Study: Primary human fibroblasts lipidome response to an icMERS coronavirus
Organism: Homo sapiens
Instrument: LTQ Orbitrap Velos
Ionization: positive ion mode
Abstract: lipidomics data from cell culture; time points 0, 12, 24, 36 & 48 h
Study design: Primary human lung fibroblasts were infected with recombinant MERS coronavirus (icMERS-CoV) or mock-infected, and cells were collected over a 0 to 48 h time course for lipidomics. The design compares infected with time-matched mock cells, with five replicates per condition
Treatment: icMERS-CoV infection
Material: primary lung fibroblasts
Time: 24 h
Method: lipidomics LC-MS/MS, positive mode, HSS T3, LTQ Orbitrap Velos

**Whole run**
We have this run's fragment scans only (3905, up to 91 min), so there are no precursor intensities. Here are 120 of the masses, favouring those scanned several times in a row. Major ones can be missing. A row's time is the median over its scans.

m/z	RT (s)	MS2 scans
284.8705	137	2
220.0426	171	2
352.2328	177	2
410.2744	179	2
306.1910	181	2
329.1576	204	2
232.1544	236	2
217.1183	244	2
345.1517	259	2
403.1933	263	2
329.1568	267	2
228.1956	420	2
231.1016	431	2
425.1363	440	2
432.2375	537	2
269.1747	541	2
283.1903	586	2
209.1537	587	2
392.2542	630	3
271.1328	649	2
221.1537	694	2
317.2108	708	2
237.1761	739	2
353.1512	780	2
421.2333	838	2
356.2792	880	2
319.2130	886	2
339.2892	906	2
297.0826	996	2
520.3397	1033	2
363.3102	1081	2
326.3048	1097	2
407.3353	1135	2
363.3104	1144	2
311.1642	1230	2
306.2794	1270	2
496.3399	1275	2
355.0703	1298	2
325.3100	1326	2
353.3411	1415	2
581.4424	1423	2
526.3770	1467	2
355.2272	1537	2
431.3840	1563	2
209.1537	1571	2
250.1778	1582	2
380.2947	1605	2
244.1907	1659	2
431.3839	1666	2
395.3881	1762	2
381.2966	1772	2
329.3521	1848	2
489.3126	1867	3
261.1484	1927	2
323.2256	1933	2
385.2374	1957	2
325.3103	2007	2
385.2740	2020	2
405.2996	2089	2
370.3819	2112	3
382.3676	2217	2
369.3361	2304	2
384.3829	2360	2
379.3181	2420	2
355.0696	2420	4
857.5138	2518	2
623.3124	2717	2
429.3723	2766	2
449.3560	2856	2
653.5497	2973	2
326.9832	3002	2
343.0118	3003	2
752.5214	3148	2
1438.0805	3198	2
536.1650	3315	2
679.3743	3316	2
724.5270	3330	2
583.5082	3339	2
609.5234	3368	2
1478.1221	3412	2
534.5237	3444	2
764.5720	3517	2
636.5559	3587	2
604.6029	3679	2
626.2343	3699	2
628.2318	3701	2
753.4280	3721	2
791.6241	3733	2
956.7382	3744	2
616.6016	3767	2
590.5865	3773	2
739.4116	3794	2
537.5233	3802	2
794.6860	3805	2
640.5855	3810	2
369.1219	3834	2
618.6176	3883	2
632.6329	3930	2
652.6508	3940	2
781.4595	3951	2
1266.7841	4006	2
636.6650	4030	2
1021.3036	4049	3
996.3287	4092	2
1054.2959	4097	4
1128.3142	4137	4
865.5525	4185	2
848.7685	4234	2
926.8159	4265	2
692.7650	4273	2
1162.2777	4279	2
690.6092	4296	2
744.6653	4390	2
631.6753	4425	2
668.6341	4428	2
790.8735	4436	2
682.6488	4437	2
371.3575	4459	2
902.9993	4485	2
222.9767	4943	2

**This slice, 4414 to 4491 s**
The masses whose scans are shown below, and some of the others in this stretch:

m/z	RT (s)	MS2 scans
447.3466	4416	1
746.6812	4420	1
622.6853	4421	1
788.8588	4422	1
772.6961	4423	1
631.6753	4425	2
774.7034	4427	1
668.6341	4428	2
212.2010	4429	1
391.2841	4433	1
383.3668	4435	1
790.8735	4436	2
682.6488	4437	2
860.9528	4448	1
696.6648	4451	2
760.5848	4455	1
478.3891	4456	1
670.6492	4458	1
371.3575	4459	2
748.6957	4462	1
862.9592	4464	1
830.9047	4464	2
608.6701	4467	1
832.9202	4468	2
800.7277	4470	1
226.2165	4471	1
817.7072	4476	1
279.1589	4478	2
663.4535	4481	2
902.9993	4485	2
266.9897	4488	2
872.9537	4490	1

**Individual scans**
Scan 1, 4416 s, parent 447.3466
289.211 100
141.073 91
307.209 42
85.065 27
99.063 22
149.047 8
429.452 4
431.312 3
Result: Ion formula probably C28H47O4+. Much of the strong signal is not assigned to this ion.

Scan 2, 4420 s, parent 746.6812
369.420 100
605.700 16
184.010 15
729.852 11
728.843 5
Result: Ion formula probably C51H88NO2+. A better scan would help confirm this. Much of the strong signal is not assigned to this ion.

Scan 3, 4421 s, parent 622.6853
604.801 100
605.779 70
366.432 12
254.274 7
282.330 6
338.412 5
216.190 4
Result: Ion formula probably C42H88NO+. A better scan would help confirm this.

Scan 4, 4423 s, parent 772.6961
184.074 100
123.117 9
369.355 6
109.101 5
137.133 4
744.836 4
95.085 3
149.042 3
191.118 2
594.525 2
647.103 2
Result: Small ions: 123.117 C9H15+, 109.101 C8H13+.

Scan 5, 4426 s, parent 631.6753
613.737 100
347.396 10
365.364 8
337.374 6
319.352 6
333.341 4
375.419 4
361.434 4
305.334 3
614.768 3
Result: Composition C44H87O+; not identified further. A better scan would help confirm this. Much of the strong signal is not assigned to this ion.

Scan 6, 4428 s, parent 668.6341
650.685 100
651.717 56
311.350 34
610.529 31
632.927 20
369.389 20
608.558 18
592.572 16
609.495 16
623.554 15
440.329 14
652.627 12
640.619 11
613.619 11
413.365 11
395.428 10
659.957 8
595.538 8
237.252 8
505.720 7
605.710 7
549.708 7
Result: Likely inorganic or metal-containing ion. Confidence 0.65.

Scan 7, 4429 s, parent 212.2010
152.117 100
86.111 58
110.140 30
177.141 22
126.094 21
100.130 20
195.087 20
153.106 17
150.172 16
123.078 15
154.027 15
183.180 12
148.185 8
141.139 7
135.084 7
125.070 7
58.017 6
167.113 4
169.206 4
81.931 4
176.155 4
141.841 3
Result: Ion formula probably C13H26NO+. A better scan would help confirm this. Much of the strong signal is not assigned to this ion.

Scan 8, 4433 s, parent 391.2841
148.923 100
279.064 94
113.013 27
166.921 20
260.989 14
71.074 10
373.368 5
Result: Ion formula probably C24H39O4+. A better scan would help confirm this. Much of the strong signal is not assigned to this ion.

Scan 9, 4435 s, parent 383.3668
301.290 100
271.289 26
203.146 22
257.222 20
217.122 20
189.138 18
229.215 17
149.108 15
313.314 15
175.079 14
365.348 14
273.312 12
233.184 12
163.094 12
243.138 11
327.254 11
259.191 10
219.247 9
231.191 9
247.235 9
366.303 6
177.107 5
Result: Ion formula probably C28H47+. Much of the strong signal is not assigned to this ion.

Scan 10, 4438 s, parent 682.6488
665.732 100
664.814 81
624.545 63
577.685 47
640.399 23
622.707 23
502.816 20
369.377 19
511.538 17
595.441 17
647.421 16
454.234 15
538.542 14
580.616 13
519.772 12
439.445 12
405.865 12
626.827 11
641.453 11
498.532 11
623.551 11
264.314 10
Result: Likely inorganic or metal-containing ion. Confidence 0.65.

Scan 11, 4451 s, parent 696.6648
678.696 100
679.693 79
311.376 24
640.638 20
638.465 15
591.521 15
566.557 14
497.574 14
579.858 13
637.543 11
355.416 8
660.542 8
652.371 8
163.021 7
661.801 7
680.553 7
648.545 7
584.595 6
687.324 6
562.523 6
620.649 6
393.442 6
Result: Ion formula probably C47H86NO2+. A better scan would help confirm this.

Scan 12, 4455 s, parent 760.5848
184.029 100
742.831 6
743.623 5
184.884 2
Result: Ion formula probably C42H83NO8P+. A better scan would help confirm this.

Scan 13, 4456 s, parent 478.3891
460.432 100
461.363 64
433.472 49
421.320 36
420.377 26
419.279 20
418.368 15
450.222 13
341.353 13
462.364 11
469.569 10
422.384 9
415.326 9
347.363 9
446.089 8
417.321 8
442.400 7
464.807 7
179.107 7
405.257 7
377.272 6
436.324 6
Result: Ion formula probably C29H52NO4+.

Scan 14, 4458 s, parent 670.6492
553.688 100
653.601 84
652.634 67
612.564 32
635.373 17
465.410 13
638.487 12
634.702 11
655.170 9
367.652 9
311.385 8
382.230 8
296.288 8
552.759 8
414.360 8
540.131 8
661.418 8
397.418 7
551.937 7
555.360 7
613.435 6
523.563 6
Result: Composition C45H84NO2+; not identified further. A better scan would help confirm this. Much of the strong signal is not assigned to this ion.

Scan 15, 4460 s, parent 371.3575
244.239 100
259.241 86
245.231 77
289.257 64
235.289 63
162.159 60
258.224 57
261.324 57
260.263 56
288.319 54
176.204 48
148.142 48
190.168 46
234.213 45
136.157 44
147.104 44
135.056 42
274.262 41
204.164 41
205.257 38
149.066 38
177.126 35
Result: No annotation.

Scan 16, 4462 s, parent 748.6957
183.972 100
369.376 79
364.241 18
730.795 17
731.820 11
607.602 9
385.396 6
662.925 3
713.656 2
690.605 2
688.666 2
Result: Ion formula probably C51H90NO2+. Much of the strong signal is not assigned to this ion.

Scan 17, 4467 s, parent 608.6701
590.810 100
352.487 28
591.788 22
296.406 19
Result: Ion formula probably C41H86NO+. A better scan would help confirm this.

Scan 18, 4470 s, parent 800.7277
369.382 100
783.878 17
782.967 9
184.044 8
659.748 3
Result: Ion formula probably C55H94NO2+. A better scan would help confirm this. Much of the strong signal is not assigned to this ion.

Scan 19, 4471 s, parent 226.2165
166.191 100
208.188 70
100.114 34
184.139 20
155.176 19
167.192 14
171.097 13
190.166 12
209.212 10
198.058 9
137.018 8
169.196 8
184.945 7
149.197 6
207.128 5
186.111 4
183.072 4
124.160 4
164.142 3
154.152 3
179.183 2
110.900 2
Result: Ion formula probably C14H28NO+. This ion alone may not settle the call. Much of the strong signal is not assigned to this ion.

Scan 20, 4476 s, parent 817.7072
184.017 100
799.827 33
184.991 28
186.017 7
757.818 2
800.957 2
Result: Ion formula probably C47H96N2O6P+. The selected precursor is its M+2 isotope peak.

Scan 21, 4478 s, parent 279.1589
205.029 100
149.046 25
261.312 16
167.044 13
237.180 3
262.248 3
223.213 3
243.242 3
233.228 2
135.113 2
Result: Composition C16H23O4+; not identified further. A better scan would help confirm this. Much of the strong signal is not assigned to this ion.

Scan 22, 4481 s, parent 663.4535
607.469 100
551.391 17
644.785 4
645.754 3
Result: Composition C42H64O4P+; not identified further. A better scan would help confirm this.

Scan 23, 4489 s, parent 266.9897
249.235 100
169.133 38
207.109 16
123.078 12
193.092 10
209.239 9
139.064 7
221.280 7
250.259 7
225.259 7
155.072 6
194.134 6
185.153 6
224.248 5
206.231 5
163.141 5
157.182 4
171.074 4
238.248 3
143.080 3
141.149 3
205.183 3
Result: Likely inorganic or metal-containing ion. A better scan would help confirm this. Confidence 0.78.

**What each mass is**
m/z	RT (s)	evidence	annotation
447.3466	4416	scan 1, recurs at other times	tentatively C28H47O4+ (the spectrum may be mixed) (perhaps background, or a peak's tail)
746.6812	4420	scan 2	tentatively C51H88NO2+ (the spectrum may be mixed)
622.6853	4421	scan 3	tentatively C42H88NO+
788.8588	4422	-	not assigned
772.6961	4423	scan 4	not assigned
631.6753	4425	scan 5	probably C44H87O+ (the spectrum may be mixed)
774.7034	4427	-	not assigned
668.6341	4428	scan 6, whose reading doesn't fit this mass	not assigned
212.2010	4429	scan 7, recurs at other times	tentatively C13H26NO+ (the spectrum may be mixed) (perhaps background, or a peak's tail)
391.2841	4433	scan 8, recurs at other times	tentatively C24H39O4+ (the spectrum may be mixed) (perhaps background, or a peak's tail)
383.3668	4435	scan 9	tentatively C28H47+ (the spectrum may be mixed)
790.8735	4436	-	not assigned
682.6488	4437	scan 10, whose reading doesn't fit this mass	not assigned
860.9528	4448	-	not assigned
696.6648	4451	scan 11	tentatively C47H86NO2+
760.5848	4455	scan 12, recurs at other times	tentatively C42H83NO8P+ (perhaps background, or a peak's tail)
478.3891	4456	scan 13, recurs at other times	tentatively C29H52NO4+ (perhaps background, or a peak's tail)
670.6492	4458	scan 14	probably C45H84NO2+ (the spectrum may be mixed)
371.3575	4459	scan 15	not assigned
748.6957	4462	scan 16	tentatively C51H90NO2+ (the spectrum may be mixed)
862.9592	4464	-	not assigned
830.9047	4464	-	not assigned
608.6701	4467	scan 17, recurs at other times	tentatively C41H86NO+ (perhaps background, or a peak's tail)
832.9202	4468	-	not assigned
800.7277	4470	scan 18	tentatively C55H94NO2+ (the spectrum may be mixed)
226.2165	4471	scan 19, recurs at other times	tentatively C14H28NO+ (the spectrum may be mixed) (perhaps background, or a peak's tail)
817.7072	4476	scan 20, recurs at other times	perhaps an isotope peak of C47H96N2O6P+ (perhaps background, or a peak's tail)
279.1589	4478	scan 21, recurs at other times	probably C16H23O4+ (the spectrum may be mixed) (perhaps background, or a peak's tail)
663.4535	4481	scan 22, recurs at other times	probably C42H64O4P+ (perhaps background, or a peak's tail)
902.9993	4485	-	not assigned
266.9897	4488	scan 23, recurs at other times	probably an inorganic or metal-containing ion (perhaps background, or a peak's tail)
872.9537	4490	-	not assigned